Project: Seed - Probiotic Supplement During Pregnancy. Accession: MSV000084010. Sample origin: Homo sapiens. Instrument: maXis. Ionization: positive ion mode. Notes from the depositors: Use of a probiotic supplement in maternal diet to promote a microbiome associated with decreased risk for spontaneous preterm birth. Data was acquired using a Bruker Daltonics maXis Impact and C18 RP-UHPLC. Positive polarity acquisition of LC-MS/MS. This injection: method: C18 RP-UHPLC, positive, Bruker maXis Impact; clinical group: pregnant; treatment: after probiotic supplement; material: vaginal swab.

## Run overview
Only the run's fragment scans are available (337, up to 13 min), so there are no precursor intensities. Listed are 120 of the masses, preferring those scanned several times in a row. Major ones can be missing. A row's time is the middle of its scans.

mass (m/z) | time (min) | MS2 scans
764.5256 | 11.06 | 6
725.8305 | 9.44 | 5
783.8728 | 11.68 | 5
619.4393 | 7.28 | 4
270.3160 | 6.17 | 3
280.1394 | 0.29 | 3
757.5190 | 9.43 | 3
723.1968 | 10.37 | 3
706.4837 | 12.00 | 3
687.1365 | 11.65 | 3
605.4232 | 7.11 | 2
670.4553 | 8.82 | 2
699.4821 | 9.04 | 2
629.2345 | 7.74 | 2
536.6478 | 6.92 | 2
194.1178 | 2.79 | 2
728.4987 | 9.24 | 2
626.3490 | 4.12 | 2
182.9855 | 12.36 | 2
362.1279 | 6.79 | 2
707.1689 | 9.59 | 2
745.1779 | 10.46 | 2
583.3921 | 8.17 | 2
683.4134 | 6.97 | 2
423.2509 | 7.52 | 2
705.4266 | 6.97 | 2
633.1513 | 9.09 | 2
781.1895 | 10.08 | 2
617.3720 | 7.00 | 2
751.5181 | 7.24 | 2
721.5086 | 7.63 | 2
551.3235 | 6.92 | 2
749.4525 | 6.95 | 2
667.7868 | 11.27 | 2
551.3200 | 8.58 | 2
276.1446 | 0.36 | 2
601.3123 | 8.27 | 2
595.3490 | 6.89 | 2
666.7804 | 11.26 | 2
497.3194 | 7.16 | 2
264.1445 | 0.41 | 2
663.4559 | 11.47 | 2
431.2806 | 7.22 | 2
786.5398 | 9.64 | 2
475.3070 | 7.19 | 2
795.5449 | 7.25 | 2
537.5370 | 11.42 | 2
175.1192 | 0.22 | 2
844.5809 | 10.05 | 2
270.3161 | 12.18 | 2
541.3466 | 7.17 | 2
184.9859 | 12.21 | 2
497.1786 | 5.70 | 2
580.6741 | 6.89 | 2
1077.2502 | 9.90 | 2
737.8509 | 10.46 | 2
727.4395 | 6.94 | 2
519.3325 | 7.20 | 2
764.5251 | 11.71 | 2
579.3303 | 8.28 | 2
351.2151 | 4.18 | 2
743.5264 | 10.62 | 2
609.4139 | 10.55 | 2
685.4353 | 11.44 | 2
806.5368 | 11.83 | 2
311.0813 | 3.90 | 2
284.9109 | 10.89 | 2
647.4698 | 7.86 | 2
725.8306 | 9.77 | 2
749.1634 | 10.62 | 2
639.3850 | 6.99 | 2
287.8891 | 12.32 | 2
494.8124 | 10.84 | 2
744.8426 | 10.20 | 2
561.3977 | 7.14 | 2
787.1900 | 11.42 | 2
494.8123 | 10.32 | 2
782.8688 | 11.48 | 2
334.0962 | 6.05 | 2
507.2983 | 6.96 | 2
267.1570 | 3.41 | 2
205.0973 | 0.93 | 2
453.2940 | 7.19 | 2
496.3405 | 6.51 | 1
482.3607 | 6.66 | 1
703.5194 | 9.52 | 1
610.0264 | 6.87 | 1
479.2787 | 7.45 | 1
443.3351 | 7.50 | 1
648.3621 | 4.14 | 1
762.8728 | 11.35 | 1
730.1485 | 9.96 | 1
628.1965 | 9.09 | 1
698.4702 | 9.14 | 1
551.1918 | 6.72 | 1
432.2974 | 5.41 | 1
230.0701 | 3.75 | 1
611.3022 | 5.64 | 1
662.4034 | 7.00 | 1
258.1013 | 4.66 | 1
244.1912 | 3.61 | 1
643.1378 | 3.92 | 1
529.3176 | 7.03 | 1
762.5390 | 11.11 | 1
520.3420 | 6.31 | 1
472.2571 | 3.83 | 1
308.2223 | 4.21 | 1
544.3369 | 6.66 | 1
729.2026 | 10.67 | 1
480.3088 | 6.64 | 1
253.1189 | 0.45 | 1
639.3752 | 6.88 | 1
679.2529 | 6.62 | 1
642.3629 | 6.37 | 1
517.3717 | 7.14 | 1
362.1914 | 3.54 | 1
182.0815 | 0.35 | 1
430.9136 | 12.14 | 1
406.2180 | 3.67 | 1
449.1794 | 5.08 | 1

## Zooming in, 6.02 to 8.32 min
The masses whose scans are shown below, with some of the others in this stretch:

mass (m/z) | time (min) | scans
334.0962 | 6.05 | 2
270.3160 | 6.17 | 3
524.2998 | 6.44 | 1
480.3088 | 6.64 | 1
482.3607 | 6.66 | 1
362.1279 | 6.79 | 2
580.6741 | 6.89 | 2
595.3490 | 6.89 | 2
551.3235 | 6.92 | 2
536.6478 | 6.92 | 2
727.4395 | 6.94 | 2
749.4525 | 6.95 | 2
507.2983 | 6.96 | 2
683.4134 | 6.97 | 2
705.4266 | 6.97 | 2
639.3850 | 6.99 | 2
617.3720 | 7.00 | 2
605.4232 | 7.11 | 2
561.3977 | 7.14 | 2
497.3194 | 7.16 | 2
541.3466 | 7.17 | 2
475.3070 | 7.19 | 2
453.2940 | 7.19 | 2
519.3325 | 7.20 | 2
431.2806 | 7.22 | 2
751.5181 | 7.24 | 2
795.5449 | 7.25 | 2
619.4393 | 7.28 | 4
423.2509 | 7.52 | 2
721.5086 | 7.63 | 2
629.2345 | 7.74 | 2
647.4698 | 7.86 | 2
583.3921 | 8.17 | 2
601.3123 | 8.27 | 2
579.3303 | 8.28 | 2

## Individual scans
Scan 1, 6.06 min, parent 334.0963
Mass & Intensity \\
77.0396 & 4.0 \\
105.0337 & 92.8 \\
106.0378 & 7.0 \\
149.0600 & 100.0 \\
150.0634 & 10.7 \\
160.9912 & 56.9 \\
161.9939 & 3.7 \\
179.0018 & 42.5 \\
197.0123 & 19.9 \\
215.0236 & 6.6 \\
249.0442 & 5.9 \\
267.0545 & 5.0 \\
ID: Not annotated.

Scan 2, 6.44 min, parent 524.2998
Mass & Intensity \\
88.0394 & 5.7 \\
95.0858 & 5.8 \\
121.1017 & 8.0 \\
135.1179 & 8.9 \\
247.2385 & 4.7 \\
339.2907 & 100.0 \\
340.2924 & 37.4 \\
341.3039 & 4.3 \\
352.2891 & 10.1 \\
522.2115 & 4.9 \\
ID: Ion formula C24H47NO9P+; adduct and structure open. Confidence 1.00. Class: Glycerophospholipids.
Annotated peaks: 341.3039: C21H41O3+; 339.2907: C21H39O3+; 135.1179: C10H15+; 121.1017: C9H13+; 95.0858: C7H11+; 88.0394: C3H6NO2+

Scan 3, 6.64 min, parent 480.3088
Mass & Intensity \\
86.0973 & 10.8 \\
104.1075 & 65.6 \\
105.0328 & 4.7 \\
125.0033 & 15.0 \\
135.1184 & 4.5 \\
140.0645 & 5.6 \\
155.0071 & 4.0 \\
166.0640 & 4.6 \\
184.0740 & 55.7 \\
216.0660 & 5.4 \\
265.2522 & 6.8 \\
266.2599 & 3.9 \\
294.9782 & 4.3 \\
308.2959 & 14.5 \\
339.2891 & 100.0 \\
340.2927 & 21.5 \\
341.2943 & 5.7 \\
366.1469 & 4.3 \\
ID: Ion formula C23H47NO7P+; adduct and structure open. Confidence 1.00. Class: Glycerophospholipids.
Annotated peaks: 339.2891: C21H39O3+; 308.2959: C20H38NO+; 265.2522: C18H33O+; 135.1184: C10H15+; 105.0328: C7H5O+; 104.1075: C5H14NO+; 86.0973: C5H12N+

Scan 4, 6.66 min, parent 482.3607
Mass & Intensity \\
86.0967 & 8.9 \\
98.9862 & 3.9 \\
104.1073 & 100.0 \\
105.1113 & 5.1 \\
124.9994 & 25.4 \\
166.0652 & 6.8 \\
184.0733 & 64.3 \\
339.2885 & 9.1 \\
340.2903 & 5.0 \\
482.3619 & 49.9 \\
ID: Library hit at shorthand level: LPC O-16:0 | C24H52NO6P | [M+H]+. The spectrum gives chain length, not branching or attachment site. Class: ether lysophosphatidylcholine.
Annotated peaks: 482.3619: precursor; 184.0733: C5H15NO4P+; 124.9994: C2H6O4P+; 104.1073: C5H14NO+; 98.9862: H4O4P+; 86.0967: C5H12N+

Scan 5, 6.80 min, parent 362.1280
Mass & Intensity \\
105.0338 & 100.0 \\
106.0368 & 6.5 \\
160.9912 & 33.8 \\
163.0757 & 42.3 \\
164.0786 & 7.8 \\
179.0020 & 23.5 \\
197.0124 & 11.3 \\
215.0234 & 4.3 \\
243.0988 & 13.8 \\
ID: No confident match or formula.

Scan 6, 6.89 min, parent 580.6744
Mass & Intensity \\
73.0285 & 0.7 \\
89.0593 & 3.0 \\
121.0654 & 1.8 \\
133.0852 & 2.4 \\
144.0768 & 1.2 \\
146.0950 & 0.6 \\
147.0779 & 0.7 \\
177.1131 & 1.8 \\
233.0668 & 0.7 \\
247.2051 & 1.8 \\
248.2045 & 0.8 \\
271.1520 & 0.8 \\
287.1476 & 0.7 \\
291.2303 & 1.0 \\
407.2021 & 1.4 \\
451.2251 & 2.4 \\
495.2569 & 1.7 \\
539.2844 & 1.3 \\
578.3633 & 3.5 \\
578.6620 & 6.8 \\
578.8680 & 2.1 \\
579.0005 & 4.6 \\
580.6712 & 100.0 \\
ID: Fragments with one fitting formula: 89.0593 C4H9O2+, 73.0285 C3H5O2+. Commonly read as 89.0593 (polyethylene glycol unit), though other structures fit.

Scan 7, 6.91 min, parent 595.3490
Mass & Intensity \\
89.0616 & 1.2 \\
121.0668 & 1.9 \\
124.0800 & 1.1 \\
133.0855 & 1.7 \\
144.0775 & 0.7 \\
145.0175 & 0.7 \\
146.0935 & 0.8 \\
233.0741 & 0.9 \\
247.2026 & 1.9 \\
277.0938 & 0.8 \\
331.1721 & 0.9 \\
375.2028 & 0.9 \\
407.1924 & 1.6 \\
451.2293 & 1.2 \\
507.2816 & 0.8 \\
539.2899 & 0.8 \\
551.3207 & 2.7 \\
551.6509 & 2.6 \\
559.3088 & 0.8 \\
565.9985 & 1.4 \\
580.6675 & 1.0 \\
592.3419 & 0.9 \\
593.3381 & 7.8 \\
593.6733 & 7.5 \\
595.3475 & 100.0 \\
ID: Mass differences fit C4H8 to 539.2899. Fragments with one fitting formula: 89.0616 C4H9O2+. Commonly read as 89.0616 (polyethylene glycol unit), though other structures fit.

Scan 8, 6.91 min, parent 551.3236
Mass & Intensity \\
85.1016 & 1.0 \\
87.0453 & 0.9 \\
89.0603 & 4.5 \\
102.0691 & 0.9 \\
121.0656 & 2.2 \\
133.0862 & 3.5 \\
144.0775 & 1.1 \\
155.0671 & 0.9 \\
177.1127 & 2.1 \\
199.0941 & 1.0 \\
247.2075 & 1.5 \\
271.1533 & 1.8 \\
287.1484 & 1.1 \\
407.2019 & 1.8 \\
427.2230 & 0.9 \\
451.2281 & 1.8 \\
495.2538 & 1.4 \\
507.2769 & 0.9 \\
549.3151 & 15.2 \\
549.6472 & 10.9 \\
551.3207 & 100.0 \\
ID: Fragments with one fitting formula: 89.0603 C4H9O2+, 87.0453 C4H7O2+, 85.1016 C6H13+. Commonly read as 89.0603 (polyethylene glycol unit), though other structures fit.

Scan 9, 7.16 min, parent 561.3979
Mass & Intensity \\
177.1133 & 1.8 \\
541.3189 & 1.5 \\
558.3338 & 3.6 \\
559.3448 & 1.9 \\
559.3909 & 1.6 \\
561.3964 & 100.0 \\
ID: Tentative composition C28H58NaO9+. A better scan would help confirm this.

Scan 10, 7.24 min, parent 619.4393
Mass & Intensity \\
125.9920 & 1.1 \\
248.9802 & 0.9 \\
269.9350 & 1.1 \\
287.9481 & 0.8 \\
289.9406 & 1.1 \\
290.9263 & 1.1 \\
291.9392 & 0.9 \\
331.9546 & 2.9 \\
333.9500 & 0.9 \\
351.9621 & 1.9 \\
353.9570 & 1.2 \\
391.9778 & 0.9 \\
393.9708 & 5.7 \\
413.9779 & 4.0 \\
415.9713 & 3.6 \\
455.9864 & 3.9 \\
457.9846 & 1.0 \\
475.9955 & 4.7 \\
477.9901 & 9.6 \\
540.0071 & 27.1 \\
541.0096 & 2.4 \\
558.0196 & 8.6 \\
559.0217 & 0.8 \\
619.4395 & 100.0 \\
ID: Tentative composition C31H64NaO10+. This ion alone may not settle the call.

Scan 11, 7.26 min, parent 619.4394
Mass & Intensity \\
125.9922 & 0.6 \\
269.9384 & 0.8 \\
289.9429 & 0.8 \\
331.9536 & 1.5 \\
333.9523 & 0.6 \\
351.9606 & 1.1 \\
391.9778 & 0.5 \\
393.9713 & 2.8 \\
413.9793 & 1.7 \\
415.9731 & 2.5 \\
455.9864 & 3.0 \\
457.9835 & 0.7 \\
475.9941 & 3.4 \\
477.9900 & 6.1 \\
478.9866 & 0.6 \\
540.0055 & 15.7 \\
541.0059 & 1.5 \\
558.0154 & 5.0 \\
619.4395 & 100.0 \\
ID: Tentative composition C31H64NaO10+. This ion alone may not settle the call.

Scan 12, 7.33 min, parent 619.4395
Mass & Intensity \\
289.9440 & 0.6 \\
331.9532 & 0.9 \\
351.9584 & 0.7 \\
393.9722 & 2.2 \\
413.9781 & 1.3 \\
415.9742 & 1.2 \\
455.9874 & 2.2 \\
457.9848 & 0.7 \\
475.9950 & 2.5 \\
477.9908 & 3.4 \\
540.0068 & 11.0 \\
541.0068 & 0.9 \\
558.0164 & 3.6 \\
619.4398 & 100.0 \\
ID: Ion formula C31H64NaO10+; adduct and structure open. This ion alone may not settle the call.

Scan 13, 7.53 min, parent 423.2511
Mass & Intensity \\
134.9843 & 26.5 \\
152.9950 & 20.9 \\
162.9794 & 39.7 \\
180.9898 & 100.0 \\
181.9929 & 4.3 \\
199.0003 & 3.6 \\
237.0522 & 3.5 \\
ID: Tentatively dibutyl 2-dibutoxyphosphorylbutanedioate, CCCCOC(=O)CC(C(=O)OCCCC)P(=O)(OCCCC)OCCCC (C20H39O7P, [M+H]+). Confidence 0.64. Class: Organic phosphonic acids and derivatives.
Candidates for C20H39O7P [M+H]+, with the chance of each: dibutyl 2-dibutoxyphosphorylbutanedioate, CCCCOC(=O)CC(C(=O)OCCCC)P(=O)(OCCCC)OCCCC: 0.64; none of these: 0.36
Annotated peaks: 180.9898: C4H6O6P+; 162.9794: C4H4O5P+; 152.9950: C3H6O5P+; 134.9843: C3H4O4P+

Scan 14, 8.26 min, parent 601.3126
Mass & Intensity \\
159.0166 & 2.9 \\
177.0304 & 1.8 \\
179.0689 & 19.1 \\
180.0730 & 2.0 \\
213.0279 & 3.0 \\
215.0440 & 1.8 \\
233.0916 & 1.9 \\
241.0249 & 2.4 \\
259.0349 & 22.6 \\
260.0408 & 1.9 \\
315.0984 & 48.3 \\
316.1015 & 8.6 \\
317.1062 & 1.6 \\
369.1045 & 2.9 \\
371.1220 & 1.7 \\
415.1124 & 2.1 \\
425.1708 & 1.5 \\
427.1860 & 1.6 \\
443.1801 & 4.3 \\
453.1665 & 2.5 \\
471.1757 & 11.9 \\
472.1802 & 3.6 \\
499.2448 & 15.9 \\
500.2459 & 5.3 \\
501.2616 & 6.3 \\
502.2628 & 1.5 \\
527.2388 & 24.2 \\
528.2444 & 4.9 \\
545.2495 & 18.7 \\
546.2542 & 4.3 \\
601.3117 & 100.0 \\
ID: C28H51NaO10P+; most likely C28H51O10P as [M+Na]+. No structure assigned. A better scan would help confirm this. Confidence 0.79.
Annotated peaks: 601.3117: precursor; 545.2495: C24H43NaO10P+ (loss of C4H8); 527.2388: C24H41NaO9P+ (loss of C4H10O); 471.1757: C20H33NaO9P+; 443.1801: C19H33NaO8P+; 415.1124: C16H25NaO9P+; 369.1045: C15H23NaO7P+; 213.0279: C7H11NaO4P+; 159.0166: C4H9NaO3P+

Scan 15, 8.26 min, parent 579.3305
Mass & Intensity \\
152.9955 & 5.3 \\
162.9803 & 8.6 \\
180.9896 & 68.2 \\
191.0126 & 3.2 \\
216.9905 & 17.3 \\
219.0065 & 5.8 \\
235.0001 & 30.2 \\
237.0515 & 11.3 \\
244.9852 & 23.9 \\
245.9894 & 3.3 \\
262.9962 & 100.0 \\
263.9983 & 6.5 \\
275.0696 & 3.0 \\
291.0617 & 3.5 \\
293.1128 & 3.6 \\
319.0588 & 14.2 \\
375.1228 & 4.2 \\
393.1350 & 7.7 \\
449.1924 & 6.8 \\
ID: Appears at about the same time as scan 14, and the two masses fit one molecule, C28H51O10P, as [M+Na]+ there and [M+H]+ here. The ion is then C28H52O10P+.
Candidates for C28H51O10P [M+H]+, with the chance of each: CCCCOC(=O)CC(C(=O)OCCCC)P(=O)(OCCCC)C(CC(=O)OCCCC)C(=O)OCCCC (in silico): 0.13; none of these: 0.87
Annotated peaks: 449.1924: C20H34O9P+; 393.1350: C16H26O9P+; 244.9852: C8H6O7P+; 237.0515: C8H14O6P+; 235.0001: C7H8O7P+; 216.9905: C7H6O6P+; 180.9896: C4H6O6P+; 162.9803: C4H4O5P+; 152.9955: C3H6O5P+

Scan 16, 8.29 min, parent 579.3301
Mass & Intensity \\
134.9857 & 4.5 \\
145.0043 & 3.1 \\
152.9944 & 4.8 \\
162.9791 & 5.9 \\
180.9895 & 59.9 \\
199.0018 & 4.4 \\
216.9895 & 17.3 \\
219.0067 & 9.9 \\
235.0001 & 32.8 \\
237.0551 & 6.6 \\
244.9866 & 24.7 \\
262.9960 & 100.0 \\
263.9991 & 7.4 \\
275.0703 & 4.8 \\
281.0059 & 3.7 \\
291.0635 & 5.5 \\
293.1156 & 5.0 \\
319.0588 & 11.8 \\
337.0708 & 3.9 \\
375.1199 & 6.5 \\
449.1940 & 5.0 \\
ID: Elutes with scan 14, and the two masses fit one molecule, C28H51O10P, as [M+Na]+ there and [M+H]+ here. The ion is then C28H52O10P+.
Candidates for C28H51O10P [M+H]+, with the chance of each: CCCCOC(=O)CC(C(=O)OCCCC)P(=O)(OCCCC)C(CC(=O)OCCCC)C(=O)OCCCC (in silico): 0.13; none of these: 0.87
Annotated peaks: 449.1940: C20H34O9P+; 244.9866: C8H6O7P+; 235.0001: C7H8O7P+; 216.9895: C7H6O6P+; 180.9895: C4H6O6P+; 162.9791: C4H4O5P+; 152.9944: C3H6O5P+; 134.9857: C3H4O4P+

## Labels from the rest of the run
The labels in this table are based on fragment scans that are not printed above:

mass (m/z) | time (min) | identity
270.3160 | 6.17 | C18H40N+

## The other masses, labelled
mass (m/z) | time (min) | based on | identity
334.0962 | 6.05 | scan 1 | unlabelled
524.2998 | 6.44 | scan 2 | C24H47NO9P+
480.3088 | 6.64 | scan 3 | C23H47NO7P+
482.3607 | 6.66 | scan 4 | putatively LPC O-16:0, C24H52NO6P [M+H]+
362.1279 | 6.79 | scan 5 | unlabelled
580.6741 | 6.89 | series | likely a PEG-type polymer or detergent, one of a series 44.026 Da apart in neutral mass
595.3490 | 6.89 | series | likely a PEG-type polymer or detergent, one of a series 44.026 Da apart in neutral mass
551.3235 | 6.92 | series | likely a PEG-type polymer or detergent, one of a series 44.026 Da apart in neutral mass
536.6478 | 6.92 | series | likely a PEG-type polymer or detergent, one of a series 44.026 Da apart in neutral mass
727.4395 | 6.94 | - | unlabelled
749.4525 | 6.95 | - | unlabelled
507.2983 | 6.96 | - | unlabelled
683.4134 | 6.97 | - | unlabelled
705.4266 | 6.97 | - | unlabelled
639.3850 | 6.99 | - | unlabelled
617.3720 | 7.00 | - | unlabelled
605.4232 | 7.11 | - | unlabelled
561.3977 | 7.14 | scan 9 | tentatively C28H58NaO9+
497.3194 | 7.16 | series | likely a PEG-type polymer or detergent, one of a series 44.026 Da apart in neutral mass
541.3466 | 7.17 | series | likely a PEG-type polymer or detergent, one of a series 44.026 Da apart in neutral mass
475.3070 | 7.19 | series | likely a PEG-type polymer or detergent, one of a series 44.026 Da apart in neutral mass
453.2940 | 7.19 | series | likely a PEG-type polymer or detergent, one of a series 44.026 Da apart in neutral mass
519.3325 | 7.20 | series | likely a PEG-type polymer or detergent, one of a series 44.026 Da apart in neutral mass
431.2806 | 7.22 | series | likely a PEG-type polymer or detergent, one of a series 44.026 Da apart in neutral mass
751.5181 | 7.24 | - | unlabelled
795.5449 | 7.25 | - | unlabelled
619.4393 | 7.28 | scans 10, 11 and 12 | tentatively C31H64NaO10+
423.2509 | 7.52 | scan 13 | tentatively dibutyl 2-dibutoxyphosphorylbutanedioate, C20H39O7P [M+H]+, usually a lab contaminant
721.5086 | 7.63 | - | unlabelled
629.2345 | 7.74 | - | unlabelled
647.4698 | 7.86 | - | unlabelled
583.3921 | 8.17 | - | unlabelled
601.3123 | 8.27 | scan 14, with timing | probably [M+Na]+ of the molecule that gives 579.3303 (C28H51O10P)
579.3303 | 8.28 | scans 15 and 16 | probably C28H51O10P [M+H]+

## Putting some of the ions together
- At 8.28 min, 2 masses probably come from one molecule, C28H51O10P: 579.3303 [M+H]+ and 601.3123 [M+Na]+.